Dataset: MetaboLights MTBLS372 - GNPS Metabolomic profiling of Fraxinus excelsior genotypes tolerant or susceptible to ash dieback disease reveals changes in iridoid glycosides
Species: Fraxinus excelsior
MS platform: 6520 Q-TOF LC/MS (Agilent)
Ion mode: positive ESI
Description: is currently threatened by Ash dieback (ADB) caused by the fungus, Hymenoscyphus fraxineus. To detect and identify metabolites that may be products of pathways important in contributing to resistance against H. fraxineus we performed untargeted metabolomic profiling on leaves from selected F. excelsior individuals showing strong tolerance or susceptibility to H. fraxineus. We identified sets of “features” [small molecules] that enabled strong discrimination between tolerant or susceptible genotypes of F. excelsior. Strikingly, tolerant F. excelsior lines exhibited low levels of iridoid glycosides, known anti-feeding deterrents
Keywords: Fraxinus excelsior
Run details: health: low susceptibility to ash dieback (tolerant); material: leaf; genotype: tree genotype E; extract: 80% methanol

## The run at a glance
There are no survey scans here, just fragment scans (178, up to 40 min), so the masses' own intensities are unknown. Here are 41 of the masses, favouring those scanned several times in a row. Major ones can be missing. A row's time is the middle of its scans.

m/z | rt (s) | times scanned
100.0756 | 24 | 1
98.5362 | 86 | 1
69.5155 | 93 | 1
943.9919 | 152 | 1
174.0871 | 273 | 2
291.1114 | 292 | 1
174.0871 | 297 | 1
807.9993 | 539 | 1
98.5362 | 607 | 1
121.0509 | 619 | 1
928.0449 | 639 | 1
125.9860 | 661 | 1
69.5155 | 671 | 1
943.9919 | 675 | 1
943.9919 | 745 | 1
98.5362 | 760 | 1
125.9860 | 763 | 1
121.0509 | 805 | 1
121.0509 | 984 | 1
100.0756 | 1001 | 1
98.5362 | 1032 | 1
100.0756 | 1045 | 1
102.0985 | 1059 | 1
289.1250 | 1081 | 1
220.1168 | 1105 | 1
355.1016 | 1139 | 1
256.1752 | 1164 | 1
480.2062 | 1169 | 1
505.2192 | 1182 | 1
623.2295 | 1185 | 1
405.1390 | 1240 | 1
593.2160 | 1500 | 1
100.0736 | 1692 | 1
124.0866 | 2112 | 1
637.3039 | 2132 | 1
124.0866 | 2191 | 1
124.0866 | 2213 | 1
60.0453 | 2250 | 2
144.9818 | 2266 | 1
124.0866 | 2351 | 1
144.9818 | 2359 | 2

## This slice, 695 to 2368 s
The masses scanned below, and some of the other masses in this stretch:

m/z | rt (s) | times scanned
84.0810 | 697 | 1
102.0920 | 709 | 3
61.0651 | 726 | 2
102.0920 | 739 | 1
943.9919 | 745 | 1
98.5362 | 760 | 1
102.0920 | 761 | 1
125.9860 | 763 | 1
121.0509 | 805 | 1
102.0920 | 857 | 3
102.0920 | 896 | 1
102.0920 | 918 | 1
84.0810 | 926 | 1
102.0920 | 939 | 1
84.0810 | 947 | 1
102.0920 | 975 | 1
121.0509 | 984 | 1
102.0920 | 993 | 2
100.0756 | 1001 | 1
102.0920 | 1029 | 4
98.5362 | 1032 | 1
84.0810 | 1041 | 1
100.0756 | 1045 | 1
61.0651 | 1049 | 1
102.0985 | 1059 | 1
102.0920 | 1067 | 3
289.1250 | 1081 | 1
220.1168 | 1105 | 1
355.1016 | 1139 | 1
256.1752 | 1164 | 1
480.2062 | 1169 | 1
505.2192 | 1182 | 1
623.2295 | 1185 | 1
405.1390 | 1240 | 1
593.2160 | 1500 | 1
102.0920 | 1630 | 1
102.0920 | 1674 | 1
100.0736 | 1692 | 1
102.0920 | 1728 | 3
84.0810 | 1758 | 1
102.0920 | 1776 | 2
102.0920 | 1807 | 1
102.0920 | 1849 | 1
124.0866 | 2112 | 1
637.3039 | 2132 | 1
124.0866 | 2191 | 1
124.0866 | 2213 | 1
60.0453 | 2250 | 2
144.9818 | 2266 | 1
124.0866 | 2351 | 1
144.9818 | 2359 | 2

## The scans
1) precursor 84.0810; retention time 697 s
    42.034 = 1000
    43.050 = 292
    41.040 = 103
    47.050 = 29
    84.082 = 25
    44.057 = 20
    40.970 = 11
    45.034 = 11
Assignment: Likely formula C5H9N ([M+H]+, ion C5H10N+). Estimated probability 0.88. Likely class: Organonitrogen compounds.
Assigned peaks:
- 84.082: C5H10N+ (precursor)
- 42.034: C2H4N+ (C3H6 lost)
- 41.040: C3H5+ (C2H5N lost)
Possible structures for C5H9N [M+H]+ (probability):
- Isovaleronitrile, CC(C)CC#N, p=0.20
- not listed, p=0.80

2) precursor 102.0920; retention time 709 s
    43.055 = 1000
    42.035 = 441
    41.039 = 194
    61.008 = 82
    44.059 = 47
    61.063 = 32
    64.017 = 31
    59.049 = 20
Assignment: Ion formula C5H12NO+; adduct and structure open. Another ion of the same compound would help confirm this.

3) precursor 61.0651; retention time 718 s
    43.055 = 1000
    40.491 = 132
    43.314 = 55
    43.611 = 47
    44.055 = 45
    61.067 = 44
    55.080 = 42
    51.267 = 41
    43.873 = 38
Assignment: Tentative composition C3H9O+. Estimated probability 0.52.
Assigned peaks:
- 43.055: C3H7+ (H2O lost)
Possible structures for C3H8O [M+H]+ (probability):
- Methoxyethane, CCOC, p=0.26
- not listed, p=0.74

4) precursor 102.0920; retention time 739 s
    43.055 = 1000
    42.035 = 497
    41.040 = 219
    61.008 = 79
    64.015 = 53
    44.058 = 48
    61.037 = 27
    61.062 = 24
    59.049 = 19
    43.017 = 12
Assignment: Tentative composition C5H12NO+. Estimated probability 0.87.
Assigned peaks:
- 43.055: C3H7+ (C2H5NO lost)
- 42.035: C2H4N+ (C3H8O lost)

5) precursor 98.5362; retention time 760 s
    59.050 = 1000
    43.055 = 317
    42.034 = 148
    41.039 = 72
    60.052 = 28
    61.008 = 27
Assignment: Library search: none. Formula: undetermined.

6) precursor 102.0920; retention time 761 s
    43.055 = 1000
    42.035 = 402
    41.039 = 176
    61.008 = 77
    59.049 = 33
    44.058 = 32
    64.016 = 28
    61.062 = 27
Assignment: Tentative composition C5H12NO+. Estimated probability 0.87.
Assigned peaks:
- 43.055: C3H7+ (C2H5NO lost)
- 41.039: C3H5+ (C2H7NO lost)

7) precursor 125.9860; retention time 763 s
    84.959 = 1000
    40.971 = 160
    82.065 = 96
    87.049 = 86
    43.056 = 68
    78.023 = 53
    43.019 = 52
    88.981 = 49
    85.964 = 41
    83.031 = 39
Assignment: Probably not a sample metabolite as such: calcium adduct ion, CaC3H4NO2+. This scan alone may not settle the call. Estimated probability 0.69.

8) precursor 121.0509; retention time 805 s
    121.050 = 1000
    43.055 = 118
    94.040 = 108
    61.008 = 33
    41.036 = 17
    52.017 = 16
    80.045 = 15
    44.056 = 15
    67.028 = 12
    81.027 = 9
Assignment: Ion formula C5H5N4+; adduct and structure open.

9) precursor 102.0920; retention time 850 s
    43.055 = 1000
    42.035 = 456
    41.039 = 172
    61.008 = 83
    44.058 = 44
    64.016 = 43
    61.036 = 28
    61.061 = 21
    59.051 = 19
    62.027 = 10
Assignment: Tentative composition C5H12NO+. Estimated probability 0.87.
Assigned peaks:
- 43.055: C3H7+ (C2H5NO lost)
- 42.035: C2H4N+ (C3H8O lost)
- 41.039: C3H5+ (C2H7NO lost)

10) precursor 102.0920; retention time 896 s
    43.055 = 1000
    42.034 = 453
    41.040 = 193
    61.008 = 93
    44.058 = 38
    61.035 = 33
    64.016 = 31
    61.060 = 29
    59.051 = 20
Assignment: Tentative composition C5H12NO+. Estimated probability 0.87.
Assigned peaks:
- 43.055: C3H7+ (C2H5NO lost)
- 42.034: C2H4N+ (C3H8O lost)

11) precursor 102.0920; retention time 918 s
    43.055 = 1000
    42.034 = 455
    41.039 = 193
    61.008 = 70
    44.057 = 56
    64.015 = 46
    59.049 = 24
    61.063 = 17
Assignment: Tentative composition C5H12NO+. Estimated probability 0.87.
Assigned peaks:
- 43.055: C3H7+ (C2H5NO lost)
- 42.034: C2H4N+ (C3H8O lost)
- 41.039: C3H5+ (C2H7NO lost)

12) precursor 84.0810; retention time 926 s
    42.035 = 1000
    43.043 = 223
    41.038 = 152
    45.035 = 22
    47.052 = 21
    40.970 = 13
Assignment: Likely formula C5H9N ([M+H]+, ion C5H10N+). Estimated probability 0.85. Likely class: Organonitrogen compounds.
Assigned peaks:
- 42.035: C2H4N+ (C3H6 lost)
- 41.038: C3H5+ (C2H5N lost)
Possible structures for C5H9N [M+H]+ (probability):
- Isovaleronitrile, CC(C)CC#N, p=0.20
- not listed, p=0.80

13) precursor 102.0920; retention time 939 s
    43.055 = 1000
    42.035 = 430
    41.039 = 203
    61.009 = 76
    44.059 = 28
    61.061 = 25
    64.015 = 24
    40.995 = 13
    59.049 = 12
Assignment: Tentative composition C5H12NO+. Estimated probability 0.87.
Assigned peaks:
- 43.055: C3H7+ (C2H5NO lost)
- 42.035: C2H4N+ (C3H8O lost)
- 41.039: C3H5+ (C2H7NO lost)

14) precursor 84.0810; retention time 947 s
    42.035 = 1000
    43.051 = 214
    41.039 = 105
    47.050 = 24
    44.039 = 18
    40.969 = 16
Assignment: Likely formula C5H9N ([M+H]+, ion C5H10N+). Estimated probability 0.88. Likely class: Organonitrogen compounds.
Assigned peaks:
- 42.035: C2H4N+ (C3H6 lost)
- 41.039: C3H5+ (C2H5N lost)
Possible structures for C5H9N [M+H]+ (probability):
- Isovaleronitrile, CC(C)CC#N, p=0.21
- not listed, p=0.79

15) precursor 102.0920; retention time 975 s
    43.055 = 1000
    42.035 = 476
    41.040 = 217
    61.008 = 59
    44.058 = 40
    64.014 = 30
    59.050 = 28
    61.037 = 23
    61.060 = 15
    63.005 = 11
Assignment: Tentative composition C5H12NO+. Estimated probability 0.87.
Assigned peaks:
- 43.055: C3H7+ (C2H5NO lost)
- 42.035: C2H4N+ (C3H8O lost)
- 41.040: C3H5+ (C2H7NO lost)

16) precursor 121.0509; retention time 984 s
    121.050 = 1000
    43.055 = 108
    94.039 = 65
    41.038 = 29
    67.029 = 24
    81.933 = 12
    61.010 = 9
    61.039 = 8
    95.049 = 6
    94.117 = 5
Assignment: Ion formula C5H5N4+; adduct and structure open.

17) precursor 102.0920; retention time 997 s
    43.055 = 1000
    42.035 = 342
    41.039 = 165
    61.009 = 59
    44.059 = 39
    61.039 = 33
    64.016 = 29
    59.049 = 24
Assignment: Tentative composition C5H12NO+. Estimated probability 0.87.
Assigned peaks:
- 43.055: C3H7+ (C2H5NO lost)
- 42.035: C2H4N+ (C3H8O lost)
- 41.039: C3H5+ (C2H7NO lost)

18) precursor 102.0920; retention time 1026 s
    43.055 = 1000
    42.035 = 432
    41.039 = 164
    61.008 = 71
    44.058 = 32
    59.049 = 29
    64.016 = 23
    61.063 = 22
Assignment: Tentative composition C5H12NO+. Estimated probability 0.87.
Assigned peaks:
- 43.055: C3H7+ (C2H5NO lost)
- 42.035: C2H4N+ (C3H8O lost)
- 41.039: C3H5+ (C2H7NO lost)

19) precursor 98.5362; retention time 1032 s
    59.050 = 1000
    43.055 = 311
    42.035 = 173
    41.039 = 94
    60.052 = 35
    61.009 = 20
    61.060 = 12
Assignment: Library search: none. Formula: undetermined.

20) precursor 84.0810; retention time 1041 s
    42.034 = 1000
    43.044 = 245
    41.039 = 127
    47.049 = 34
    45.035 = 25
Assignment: Likely formula C5H9N ([M+H]+, ion C5H10N+). Estimated probability 0.85. Likely class: Organonitrogen compounds.
Assigned peaks:
- 42.034: C2H4N+ (C3H6 lost)
- 41.039: C3H5+ (C2H5N lost)
Possible structures for C5H9N [M+H]+ (probability):
- Isovaleronitrile, CC(C)CC#N, p=0.20
- not listed, p=0.80

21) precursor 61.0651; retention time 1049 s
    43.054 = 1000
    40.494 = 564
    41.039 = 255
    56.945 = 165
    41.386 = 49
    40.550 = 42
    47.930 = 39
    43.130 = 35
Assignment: Tentative composition C3H9O+. This scan alone may not settle the call. Estimated probability 0.90.
Assigned peaks:
- 43.054: C3H7+ (H2O lost)
Possible structures for C3H8O [M+H]+ (probability):
- Methoxyethane, CCOC, p=0.26
- propan-2-ol, CC(C)O, p=0.07
- 1-propanol, CCCO, p=0.03
- not listed, p=0.64

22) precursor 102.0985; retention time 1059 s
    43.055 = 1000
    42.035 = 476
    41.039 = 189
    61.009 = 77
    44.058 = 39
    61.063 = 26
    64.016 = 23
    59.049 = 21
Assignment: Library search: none. Formula: undetermined.

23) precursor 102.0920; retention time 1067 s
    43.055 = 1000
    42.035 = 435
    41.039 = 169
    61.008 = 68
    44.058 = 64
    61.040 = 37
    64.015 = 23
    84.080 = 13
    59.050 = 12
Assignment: Tentative composition C5H12NO+. Estimated probability 0.87.
Assigned peaks:
- 43.055: C3H7+ (C2H5NO lost)
- 42.035: C2H4N+ (C3H8O lost)
- 41.039: C3H5+ (C2H7NO lost)

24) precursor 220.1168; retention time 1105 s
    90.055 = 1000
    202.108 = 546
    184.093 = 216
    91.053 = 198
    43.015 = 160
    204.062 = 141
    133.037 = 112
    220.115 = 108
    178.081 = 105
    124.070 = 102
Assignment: Tentatively pantothenic acid, CC(C)(CO)C(O)C(=O)NCCC(=O)O (C9H17NO5, [M+H]+). Estimated probability 0.56.
Assigned peaks:
- 220.115: C9H18NO5+ (precursor)
- 202.108: C9H16NO4+ (H2O lost)
- 90.055: C3H8NO2+
Possible structures for C9H17NO5 [M+H]+ (probability):
- pantothenic acid, CC(C)(CO)C(O)C(=O)NCCC(=O)O, p=0.56
- not listed, p=0.44

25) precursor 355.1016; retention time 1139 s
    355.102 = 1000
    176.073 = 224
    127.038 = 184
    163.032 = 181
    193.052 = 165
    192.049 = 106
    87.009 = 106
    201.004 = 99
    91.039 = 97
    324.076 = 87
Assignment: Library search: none. Formula: undetermined. Small ions: 91.039 C3H7O3+.

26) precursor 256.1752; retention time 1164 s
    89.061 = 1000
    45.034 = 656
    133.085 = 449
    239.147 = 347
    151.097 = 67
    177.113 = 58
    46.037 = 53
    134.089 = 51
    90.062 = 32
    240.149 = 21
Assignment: Ion formula C10H26NO6+; adduct and structure open. Another ion of the same compound would help confirm this. Estimated probability 0.91.
Assigned peaks:
- 239.147: C10H23O6+ (NH3 lost)
- 177.113: C8H17O4+
- 151.097: C6H15O4+
- 133.085: C6H13O3+
- 45.034: C2H5O+

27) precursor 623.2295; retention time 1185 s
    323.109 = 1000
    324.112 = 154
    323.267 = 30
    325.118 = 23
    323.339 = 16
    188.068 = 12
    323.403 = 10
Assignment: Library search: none. Formula candidates: C28H40NaO14+ 0.28.

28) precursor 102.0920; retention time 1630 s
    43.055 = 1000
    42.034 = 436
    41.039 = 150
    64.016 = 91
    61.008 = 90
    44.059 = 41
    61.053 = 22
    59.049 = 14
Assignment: Tentative composition C5H12NO+. Estimated probability 0.87.
Assigned peaks:
- 43.055: C3H7+ (C2H5NO lost)
- 42.034: C2H4N+ (C3H8O lost)
- 41.039: C3H5+ (C2H7NO lost)

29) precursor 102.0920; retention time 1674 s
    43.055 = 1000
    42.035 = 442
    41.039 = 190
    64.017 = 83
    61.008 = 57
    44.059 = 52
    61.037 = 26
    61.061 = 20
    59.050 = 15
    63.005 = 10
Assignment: Tentative composition C5H12NO+. Estimated probability 0.87.
Assigned peaks:
- 43.055: C3H7+ (C2H5NO lost)
- 42.035: C2H4N+ (C3H8O lost)
- 41.039: C3H5+ (C2H7NO lost)

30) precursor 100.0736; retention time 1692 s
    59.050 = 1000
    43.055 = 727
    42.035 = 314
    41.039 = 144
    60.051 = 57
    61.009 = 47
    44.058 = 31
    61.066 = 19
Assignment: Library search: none. Formula: undetermined. Small ions: 42.035 C2H4N+.

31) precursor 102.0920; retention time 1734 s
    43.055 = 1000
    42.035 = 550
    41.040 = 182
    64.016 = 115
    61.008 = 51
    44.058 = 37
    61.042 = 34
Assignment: Tentative composition C5H12NO+. Estimated probability 0.87.
Assigned peaks:
- 43.055: C3H7+ (C2H5NO lost)
- 42.035: C2H4N+ (C3H8O lost)
- 41.040: C3H5+ (C2H7NO lost)

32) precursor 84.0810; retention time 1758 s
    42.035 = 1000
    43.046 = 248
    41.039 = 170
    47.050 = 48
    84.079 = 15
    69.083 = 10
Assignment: Likely formula C5H9N ([M+H]+, ion C5H10N+). Estimated probability 0.85. Likely class: Organonitrogen compounds.
Assigned peaks:
- 84.079: C5H10N+ (precursor)
- 42.035: C2H4N+ (C3H6 lost)
- 41.039: C3H5+ (C2H5N lost)
Possible structures for C5H9N [M+H]+ (probability):
- Isovaleronitrile, CC(C)CC#N, p=0.15
- not listed, p=0.85

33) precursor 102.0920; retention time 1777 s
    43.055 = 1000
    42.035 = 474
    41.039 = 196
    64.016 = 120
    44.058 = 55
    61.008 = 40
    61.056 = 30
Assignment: Tentative composition C5H12NO+. Estimated probability 0.87.
Assigned peaks:
- 43.055: C3H7+ (C2H5NO lost)
- 42.035: C2H4N+ (C3H8O lost)
- 41.039: C3H5+ (C2H7NO lost)

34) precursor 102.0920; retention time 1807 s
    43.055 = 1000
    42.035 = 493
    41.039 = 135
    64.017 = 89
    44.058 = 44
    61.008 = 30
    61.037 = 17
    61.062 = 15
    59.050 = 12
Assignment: Tentative composition C5H12NO+. Estimated probability 0.87.
Assigned peaks:
- 43.055: C3H7+ (C2H5NO lost)
- 42.035: C2H4N+ (C3H8O lost)
- 41.039: C3H5+ (C2H7NO lost)

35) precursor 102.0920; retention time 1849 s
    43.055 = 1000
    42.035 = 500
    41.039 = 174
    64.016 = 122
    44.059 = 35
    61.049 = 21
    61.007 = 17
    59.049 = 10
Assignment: Tentative composition C5H12NO+. Estimated probability 0.87.
Assigned peaks:
- 43.055: C3H7+ (C2H5NO lost)
- 42.035: C2H4N+ (C3H8O lost)
- 41.039: C3H5+ (C2H7NO lost)

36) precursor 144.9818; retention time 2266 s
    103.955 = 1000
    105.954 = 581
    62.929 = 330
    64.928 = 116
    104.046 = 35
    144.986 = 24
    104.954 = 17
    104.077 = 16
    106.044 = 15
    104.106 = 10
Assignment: Likely inorganic or metal-containing ion. Estimated probability 0.80.

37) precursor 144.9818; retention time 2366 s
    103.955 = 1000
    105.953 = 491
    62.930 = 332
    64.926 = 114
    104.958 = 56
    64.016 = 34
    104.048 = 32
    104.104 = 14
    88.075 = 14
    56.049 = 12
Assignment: Likely inorganic or metal-containing ion. Estimated probability 0.80.

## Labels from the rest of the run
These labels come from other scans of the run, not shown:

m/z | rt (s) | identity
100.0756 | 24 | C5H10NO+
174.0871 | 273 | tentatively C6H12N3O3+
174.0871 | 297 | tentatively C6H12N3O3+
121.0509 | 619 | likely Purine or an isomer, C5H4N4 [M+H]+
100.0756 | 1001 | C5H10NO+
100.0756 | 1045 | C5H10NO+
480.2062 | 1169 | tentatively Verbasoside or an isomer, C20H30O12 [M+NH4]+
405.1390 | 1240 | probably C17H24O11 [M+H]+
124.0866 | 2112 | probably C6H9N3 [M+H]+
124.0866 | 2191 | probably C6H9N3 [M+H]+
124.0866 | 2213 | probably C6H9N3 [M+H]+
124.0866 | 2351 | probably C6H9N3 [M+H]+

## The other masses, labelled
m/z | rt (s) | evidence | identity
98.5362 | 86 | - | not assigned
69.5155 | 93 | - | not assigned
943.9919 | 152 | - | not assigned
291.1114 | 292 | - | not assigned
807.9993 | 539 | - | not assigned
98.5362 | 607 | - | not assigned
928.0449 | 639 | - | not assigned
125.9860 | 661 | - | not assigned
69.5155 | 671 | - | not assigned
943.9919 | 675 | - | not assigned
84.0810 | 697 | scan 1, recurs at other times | probably C5H9N [M+H]+ (perhaps background, or a peak's tail)
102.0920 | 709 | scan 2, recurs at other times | probably C5H12NO+ (perhaps background, or a peak's tail)
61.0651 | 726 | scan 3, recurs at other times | tentatively C3H9O+ (perhaps background, or a peak's tail)
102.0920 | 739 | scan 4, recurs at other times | tentatively C5H12NO+ (perhaps background, or a peak's tail)
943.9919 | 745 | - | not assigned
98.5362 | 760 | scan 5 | not assigned
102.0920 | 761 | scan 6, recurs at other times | tentatively C5H12NO+ (perhaps background, or a peak's tail)
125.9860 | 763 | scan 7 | probably a calcium adduct ion
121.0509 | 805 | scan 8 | probably C5H5N4+
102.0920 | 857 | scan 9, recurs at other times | tentatively C5H12NO+ (perhaps background, or a peak's tail)
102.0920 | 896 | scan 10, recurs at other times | tentatively C5H12NO+ (perhaps background, or a peak's tail)
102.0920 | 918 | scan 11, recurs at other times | tentatively C5H12NO+ (perhaps background, or a peak's tail)
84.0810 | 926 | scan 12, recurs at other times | probably C5H9N [M+H]+ (perhaps background, or a peak's tail)
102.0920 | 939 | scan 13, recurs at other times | tentatively C5H12NO+ (perhaps background, or a peak's tail)
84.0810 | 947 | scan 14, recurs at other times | probably C5H9N [M+H]+ (perhaps background, or a peak's tail)
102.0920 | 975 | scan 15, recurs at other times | tentatively C5H12NO+ (perhaps background, or a peak's tail)
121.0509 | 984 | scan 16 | probably C5H5N4+
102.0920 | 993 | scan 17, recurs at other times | tentatively C5H12NO+ (perhaps background, or a peak's tail)
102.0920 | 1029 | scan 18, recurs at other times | tentatively C5H12NO+ (perhaps background, or a peak's tail)
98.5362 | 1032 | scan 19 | not assigned
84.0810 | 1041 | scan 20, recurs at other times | probably C5H9N [M+H]+ (perhaps background, or a peak's tail)
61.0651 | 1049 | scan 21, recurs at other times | tentatively C3H9O+ (perhaps background, or a peak's tail)
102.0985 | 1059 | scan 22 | not assigned
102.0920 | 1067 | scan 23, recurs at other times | tentatively C5H12NO+ (perhaps background, or a peak's tail)
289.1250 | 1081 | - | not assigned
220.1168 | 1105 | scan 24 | tentatively pantothenic acid, C9H17NO5 [M+H]+
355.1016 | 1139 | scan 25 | not assigned
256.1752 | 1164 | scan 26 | probably C10H26NO6+
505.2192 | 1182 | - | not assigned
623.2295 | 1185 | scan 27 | not assigned
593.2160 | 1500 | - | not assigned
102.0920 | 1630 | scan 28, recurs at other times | tentatively C5H12NO+ (perhaps background, or a peak's tail)
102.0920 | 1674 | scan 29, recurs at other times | tentatively C5H12NO+ (perhaps background, or a peak's tail)
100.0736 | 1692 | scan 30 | not assigned
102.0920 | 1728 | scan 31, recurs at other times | tentatively C5H12NO+ (perhaps background, or a peak's tail)
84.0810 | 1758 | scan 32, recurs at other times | probably C5H9N [M+H]+ (perhaps background, or a peak's tail)
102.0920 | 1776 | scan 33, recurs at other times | tentatively C5H12NO+ (perhaps background, or a peak's tail)
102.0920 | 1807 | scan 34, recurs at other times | tentatively C5H12NO+ (perhaps background, or a peak's tail)
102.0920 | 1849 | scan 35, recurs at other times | tentatively C5H12NO+ (perhaps background, or a peak's tail)
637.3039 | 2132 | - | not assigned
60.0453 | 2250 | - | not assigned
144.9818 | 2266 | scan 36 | probably an inorganic or metal-containing ion
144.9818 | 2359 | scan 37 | probably an inorganic or metal-containing ion